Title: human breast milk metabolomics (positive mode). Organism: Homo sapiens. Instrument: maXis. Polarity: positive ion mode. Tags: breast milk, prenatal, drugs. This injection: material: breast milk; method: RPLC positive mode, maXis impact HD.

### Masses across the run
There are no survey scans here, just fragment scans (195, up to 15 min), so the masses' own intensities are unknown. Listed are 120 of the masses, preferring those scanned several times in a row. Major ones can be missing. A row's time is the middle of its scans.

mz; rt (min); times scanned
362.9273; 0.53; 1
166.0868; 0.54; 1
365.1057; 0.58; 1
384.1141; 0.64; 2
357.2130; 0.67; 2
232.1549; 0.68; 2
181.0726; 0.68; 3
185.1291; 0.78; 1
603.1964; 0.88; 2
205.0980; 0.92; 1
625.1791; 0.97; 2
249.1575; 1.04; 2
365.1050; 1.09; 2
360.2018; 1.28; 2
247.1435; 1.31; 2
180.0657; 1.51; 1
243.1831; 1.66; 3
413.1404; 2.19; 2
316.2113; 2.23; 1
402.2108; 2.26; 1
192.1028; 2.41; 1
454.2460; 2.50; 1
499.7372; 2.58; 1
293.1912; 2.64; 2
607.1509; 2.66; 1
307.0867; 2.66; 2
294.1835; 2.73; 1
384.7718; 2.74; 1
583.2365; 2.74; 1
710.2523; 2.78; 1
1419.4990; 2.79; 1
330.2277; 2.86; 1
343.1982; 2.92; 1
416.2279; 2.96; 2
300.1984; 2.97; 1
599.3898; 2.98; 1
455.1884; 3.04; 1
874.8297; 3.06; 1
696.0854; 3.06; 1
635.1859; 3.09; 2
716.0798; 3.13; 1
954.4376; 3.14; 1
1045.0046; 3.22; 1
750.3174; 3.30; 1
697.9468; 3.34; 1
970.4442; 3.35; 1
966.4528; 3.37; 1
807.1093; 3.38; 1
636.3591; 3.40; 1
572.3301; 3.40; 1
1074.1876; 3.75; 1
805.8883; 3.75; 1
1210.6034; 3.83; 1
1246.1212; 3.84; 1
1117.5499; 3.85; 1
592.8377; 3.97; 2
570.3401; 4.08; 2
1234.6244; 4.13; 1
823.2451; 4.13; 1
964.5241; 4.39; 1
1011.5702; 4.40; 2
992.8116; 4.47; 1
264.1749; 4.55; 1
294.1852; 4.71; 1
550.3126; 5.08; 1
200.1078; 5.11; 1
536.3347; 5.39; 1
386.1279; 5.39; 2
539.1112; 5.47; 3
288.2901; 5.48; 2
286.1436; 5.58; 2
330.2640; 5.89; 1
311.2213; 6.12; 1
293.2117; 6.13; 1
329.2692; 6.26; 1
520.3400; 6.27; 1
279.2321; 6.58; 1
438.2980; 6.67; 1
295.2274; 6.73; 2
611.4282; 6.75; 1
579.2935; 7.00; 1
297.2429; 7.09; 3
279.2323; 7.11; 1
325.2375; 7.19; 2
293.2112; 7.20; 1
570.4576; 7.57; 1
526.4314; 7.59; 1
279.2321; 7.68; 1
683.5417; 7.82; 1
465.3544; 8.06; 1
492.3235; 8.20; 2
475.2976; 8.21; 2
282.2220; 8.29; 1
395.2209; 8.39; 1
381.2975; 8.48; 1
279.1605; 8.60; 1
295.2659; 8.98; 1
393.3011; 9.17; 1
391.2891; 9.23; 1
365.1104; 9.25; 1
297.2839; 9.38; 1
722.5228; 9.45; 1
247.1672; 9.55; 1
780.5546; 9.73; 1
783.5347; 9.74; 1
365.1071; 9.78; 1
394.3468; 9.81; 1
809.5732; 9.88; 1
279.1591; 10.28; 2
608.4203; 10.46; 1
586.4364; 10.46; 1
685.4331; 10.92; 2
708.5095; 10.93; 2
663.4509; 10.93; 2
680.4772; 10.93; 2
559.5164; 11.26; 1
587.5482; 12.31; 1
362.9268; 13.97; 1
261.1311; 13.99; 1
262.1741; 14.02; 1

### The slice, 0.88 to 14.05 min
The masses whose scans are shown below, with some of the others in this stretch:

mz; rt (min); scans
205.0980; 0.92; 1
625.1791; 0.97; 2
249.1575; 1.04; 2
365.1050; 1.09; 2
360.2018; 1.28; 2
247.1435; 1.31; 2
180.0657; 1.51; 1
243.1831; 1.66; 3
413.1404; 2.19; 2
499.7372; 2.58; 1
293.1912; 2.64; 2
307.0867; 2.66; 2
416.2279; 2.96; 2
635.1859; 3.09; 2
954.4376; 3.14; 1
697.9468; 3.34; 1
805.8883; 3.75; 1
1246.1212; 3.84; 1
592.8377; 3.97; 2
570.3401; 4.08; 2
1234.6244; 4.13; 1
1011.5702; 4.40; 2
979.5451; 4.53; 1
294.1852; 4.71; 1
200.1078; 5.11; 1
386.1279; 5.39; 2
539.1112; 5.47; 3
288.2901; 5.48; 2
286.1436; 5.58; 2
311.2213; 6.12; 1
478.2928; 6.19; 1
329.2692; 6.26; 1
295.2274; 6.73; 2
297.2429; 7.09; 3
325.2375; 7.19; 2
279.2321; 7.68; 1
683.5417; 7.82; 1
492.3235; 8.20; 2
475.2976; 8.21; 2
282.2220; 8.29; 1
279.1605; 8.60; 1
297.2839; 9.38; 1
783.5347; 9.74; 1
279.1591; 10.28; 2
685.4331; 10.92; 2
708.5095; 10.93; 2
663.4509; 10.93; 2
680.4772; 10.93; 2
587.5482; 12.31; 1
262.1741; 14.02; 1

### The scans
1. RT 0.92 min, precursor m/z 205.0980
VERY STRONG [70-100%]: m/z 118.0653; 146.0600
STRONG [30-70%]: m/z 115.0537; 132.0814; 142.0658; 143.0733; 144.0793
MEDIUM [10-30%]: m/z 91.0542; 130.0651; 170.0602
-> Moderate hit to Tryptophan, NC(Cc1c[nH]c2ccccc12)C(=O)O; C11H12N2O2 as [M+H]+. The formula is firmer than the structure.
Peak formulas, by exact mass:
  m/z 170.0602 C11H8NO+ (H2O + NH3 lost)
  m/z 146.0600 C9H8NO+ (C2H5NO lost)
  m/z 142.0658 C10H8N+ (CH5NO2 lost)
  m/z 132.0814 C9H10N+ (C2H3NO2 lost)
  m/z 130.0651 C9H8N+ (C2H5NO2 lost)
  m/z 118.0653 C8H8N+ (C3H5NO2 lost)
  m/z 115.0537 C9H7+ (C2H6N2O2 lost)
  m/z 91.0542 C7H7+

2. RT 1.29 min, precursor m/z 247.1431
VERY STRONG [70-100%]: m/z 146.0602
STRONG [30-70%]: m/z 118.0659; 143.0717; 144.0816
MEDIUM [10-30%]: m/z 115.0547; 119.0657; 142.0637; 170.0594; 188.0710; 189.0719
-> Ion formula C14H19N2O2+; adduct and structure open. (p = 1.00).
Peak formulas, by exact mass:
  m/z 188.0710 C11H10NO2+ (C3H9N lost)
  m/z 170.0594 C11H8NO+
  m/z 146.0602 C9H8NO+
  m/z 144.0816 C10H10N+
  m/z 118.0659 C8H8N+
  m/z 115.0547 C9H7+

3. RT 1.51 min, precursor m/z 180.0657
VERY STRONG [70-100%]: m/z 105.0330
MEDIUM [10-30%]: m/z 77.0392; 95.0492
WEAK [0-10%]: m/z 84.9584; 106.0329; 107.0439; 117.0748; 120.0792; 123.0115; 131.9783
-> Ion formula C9H10NO3+; adduct and structure open. (p = 1.00).
Peak formulas, by exact mass:
  m/z 105.0330 C7H5O+ (C2H5NO2 lost)
  m/z 95.0492 C6H7O+ (C3H3NO2 lost)
  m/z 77.0392 C6H5+

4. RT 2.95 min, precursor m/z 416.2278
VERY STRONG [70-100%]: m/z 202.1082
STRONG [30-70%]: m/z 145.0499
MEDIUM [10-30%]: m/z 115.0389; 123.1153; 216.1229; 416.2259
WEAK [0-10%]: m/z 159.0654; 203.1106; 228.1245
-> Ion C20H34NO8+, likely [M+H]+ of C20H33NO8; structure open. (p = 0.92).
Possible structures for C20H33NO8 [M+H]+ (probability):
  COC(=O)CCC(=O)OC1CC(C)(C)N(CCOC(=O)CCC(=O)O)C(C)(C)C1 (in silico) (21%)
  other (79%)
Peak formulas, by exact mass:
  m/z 416.2259 C20H34NO8+ (precursor)
  m/z 228.1245 C11H18NO4+
  m/z 216.1229 C10H18NO4+
  m/z 202.1082 C9H16NO4+
  m/z 159.0654 C7H11O4+
  m/z 145.0499 C6H9O4+
  m/z 115.0389 C5H7O3+

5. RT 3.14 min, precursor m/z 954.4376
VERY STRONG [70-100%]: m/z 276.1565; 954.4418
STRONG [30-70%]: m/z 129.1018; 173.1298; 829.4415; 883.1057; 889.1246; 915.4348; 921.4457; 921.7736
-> No formula scored well. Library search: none.

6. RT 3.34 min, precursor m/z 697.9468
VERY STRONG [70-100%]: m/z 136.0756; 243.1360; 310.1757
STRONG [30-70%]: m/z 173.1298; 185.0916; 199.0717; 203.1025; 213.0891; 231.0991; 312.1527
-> No formula scored well. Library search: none.

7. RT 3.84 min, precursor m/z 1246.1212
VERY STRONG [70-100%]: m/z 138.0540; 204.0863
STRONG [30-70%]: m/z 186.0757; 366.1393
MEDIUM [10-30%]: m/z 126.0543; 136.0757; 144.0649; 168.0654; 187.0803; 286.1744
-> No formula scored well. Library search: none.

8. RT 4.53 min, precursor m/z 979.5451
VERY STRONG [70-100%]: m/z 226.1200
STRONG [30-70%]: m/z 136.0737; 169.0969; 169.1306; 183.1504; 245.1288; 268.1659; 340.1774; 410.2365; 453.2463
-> No formula scored well. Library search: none.

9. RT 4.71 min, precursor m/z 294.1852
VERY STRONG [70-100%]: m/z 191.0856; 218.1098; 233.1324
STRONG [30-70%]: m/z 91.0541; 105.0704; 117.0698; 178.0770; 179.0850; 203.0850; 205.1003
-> Ion formula C20H24NO+; adduct and structure open. (p = 1.00).
Peak formulas, by exact mass:
  m/z 233.1324 C18H17+ (C2H7NO lost)
  m/z 205.1003 C16H13+ (C4H11NO lost)
  m/z 191.0856 C15H11+
  m/z 179.0850 C14H11+
  m/z 117.0698 C9H9+
  m/z 105.0704 C8H9+
  m/z 91.0541 C7H7+

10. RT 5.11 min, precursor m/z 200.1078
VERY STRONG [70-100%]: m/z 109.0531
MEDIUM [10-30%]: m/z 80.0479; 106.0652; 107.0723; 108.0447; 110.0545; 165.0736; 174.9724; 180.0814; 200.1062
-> Ion C13H14NO+, likely [M+H]+ of C13H13NO; structure open. (p = 0.93).
Possible structures for C13H13NO [M+H]+ (probability):
  p-(p-Toluidino)phenol, Cc1ccc(Nc2ccc(O)cc2)cc1 (41%)
  3-(4-methylanilino)phenol, Cc1ccc(Nc2cccc(O)c2)cc1 (5%)
  other (54%)
Peak formulas, by exact mass:
  m/z 200.1062 C13H14NO+ (precursor)
  m/z 108.0447 C6H6NO+ (C7H8 lost)
  m/z 106.0652 C7H8N+ (C6H6O lost)

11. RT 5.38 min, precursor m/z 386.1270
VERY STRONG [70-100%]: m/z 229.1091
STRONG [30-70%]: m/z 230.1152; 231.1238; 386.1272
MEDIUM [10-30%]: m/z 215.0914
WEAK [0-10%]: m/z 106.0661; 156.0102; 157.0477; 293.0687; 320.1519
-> Ion C18H20N5O3S+, likely [M+H]+ of C18H19N5O3S; structure open. (p = 0.95).
Possible structures for C18H19N5O3S [M+H]+ (probability):
  Nc1ccc(S(=O)(=O)Nc2nc3ccccc3nc2N2CCOCC2)cc1 (11%)
  other (89%)
Peak formulas, by exact mass:
  m/z 386.1272 C18H20N5O3S+ (precursor)
  m/z 320.1519 C18H18N5O+ (H2O2S lost)
  m/z 231.1238 C12H15N4O+
  m/z 229.1091 C12H13N4O+
  m/z 106.0661 C7H8N+

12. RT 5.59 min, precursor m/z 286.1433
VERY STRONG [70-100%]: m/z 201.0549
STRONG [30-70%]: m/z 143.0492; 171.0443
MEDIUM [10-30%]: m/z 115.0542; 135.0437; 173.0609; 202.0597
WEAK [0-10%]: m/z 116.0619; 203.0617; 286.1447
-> [M+H]+ of C17H19NO3. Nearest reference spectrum Piperine, O=C(C=CC=Cc1ccc2c(c1)OCO2)N1CCCCC1; the fit is partial, so an isomer is as likely.
Peak formulas, by exact mass:
  m/z 286.1447 C17H20NO3+ (precursor)
  m/z 201.0549 C12H9O3+ (C5H11N lost)
  m/z 173.0609 C11H9O2+
  m/z 171.0443 C11H7O2+
  m/z 143.0492 C10H7O+
  m/z 135.0437 C8H7O2+
  m/z 115.0542 C9H7+

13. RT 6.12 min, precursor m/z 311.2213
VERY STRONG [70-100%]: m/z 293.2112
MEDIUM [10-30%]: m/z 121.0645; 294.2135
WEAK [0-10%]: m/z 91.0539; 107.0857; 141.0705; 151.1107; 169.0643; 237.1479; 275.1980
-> Ion formula C18H31O4+; adduct and structure open. (p = 0.96).
Peak formulas, by exact mass:
  m/z 293.2112 C18H29O3+ (H2O lost)
  m/z 237.1479 C14H21O3+ (C4H10O lost)
  m/z 151.1107 C10H15O+
  m/z 141.0705 C11H9+
  m/z 121.0645 C8H9O+
  m/z 107.0857 C8H11+
  m/z 91.0539 C7H7+

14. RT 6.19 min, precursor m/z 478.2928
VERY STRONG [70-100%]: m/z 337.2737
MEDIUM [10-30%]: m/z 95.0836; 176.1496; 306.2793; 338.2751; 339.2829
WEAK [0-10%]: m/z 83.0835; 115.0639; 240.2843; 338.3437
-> Level 3: LPE 18:2 | C23H44NO7P | [M+H]+.
Peak formulas, by exact mass:
  m/z 338.3437 C22H44NO+
  m/z 337.2737 C21H37O3+
  m/z 306.2793 C20H36NO+

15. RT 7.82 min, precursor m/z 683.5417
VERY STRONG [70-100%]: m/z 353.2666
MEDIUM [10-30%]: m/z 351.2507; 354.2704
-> Ion formula C38H76NaO8+; adduct and structure open. (p = 0.92)

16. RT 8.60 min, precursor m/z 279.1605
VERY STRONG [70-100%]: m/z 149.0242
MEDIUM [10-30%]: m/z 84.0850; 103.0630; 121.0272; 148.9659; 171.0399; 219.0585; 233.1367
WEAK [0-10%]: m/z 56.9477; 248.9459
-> Ion formula C16H23O4+; adduct and structure open. (p = 0.98).
Possible structures for C16H22O4 [M+H]+ (probability):
  Octyl hydrogen phthalate, CCCCCCCCOC(=O)c1ccccc1C(=O)O (11%)
  Diisobutyl phthalate, CC(C)COC(=O)c1ccccc1C(=O)OCC(C)C (5%)
  Dibutyl phthalate, CCCCOC(=O)c1ccccc1C(=O)OCCCC (4%)
  other (80%)
Peak formulas, by exact mass:
  m/z 149.0242 C8H5O3+
  m/z 121.0272 C7H5O2+

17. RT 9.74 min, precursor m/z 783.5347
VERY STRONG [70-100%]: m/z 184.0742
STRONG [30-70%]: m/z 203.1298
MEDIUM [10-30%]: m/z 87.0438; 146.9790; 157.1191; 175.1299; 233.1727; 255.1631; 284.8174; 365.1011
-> Small ions: 87.0438 C4H7O2+. No formula scored well. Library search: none.

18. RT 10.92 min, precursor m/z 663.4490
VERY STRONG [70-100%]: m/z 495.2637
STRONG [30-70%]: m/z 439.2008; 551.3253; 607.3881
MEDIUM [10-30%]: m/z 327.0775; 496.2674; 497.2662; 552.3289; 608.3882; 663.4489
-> Level 3: C42H63O4P | [M+H]+ | Tris(2,4-di-tert-butylphenyl)phosphate or isomer | CC(C)(C)c1ccc(OP(=O)(Oc2ccc(C(C)(C)C)cc2C(C)(C)C)Oc2ccc(C(C)(C)C)cc2C(C)(C)C)c(C(C)(C)C)c1.
Peak formulas, by exact mass:
  m/z 607.3881 C38H56O4P+ (C4H8 lost)
  m/z 551.3253 C34H48O4P+
  m/z 495.2637 C30H40O4P+
  m/z 439.2008 C26H32O4P+
  m/z 327.0775 C18H16O4P+

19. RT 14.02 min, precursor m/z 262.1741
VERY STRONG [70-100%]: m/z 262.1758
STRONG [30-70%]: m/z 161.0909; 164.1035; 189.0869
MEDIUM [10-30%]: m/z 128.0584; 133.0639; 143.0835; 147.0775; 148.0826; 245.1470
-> Mass differences fit NH3 to 245.1470. Small ions: 161.0909 C6H13N2O3+. Tentative formulas, best first: C11H24N3O4+, score 0.30. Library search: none.

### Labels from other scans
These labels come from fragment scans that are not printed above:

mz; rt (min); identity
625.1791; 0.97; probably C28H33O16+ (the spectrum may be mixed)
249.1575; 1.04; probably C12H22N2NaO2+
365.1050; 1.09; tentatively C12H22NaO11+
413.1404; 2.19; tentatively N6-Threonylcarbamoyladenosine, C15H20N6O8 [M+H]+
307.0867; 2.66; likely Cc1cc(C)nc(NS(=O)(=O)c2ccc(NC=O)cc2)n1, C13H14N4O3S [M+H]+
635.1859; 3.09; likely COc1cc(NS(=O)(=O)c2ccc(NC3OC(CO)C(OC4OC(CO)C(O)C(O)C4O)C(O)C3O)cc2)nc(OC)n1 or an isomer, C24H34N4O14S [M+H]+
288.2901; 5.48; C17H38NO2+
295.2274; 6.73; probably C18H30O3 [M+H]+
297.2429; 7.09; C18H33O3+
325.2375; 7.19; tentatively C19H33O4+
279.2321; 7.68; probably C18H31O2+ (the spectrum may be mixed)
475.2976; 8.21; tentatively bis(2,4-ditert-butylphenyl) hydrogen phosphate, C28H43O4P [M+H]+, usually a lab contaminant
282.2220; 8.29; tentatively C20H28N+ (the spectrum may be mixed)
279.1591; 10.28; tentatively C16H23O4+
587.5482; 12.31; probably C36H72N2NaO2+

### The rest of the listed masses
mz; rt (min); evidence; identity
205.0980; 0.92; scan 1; tentatively Tryptophan or an isomer, C11H12N2O2 [M+H]+
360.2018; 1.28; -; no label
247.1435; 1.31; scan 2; C14H19N2O2+
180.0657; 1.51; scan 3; C9H10NO3+
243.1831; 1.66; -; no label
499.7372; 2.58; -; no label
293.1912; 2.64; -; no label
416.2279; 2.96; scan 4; probably C20H33NO8 [M+H]+
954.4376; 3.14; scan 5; no label
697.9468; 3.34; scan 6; no label
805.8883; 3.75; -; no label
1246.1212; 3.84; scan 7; no label
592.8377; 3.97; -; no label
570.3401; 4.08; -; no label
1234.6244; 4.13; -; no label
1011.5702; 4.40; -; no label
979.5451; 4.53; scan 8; no label
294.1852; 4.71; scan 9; C20H24NO+
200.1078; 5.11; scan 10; probably C13H13NO [M+H]+
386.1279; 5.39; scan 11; probably C18H19N5O3S [M+H]+
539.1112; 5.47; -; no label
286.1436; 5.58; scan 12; tentatively Piperine or an isomer, C17H19NO3 [M+H]+
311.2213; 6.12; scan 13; C18H31O4+
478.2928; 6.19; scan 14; LPE 18:2, C23H44NO7P [M+H]+
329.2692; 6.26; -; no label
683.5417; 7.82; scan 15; C38H76NaO8+
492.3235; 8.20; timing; probably [M+NH4]+ of the molecule that gives 475.2976 (C28H43O4P), usually a lab contaminant
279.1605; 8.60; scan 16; C16H23O4+
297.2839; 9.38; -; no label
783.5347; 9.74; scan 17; no label
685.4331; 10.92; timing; probably [M+Na]+ of the molecule that gives 663.4509 (tentatively Tris(2,4-di-tert-butylphenyl)phosphate or an isomer), usually a lab contaminant
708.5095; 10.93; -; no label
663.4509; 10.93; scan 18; tentatively Tris(2,4-di-tert-butylphenyl)phosphate or an isomer, C42H63O4P [M+H]+, usually a lab contaminant
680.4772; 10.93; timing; probably [M+NH4]+ of the molecule that gives 663.4509 (tentatively Tris(2,4-di-tert-butylphenyl)phosphate or an isomer), usually a lab contaminant
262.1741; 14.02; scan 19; no label

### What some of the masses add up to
- At 8.21 min, 2 masses probably come from one molecule, tentatively bis(2,4-ditert-butylphenyl) hydrogen phosphate (C28H43O4P), usually a lab contaminant: 475.2976 [M+H]+ and 492.3235 [M+NH4]+.
- At 10.93 min, 3 masses probably come from one molecule, tentatively Tris(2,4-di-tert-butylphenyl)phosphate or an isomer (C42H63O4P), usually a lab contaminant: 663.4509 [M+H]+, 685.4331 [M+Na]+ and 680.4772 [M+NH4]+.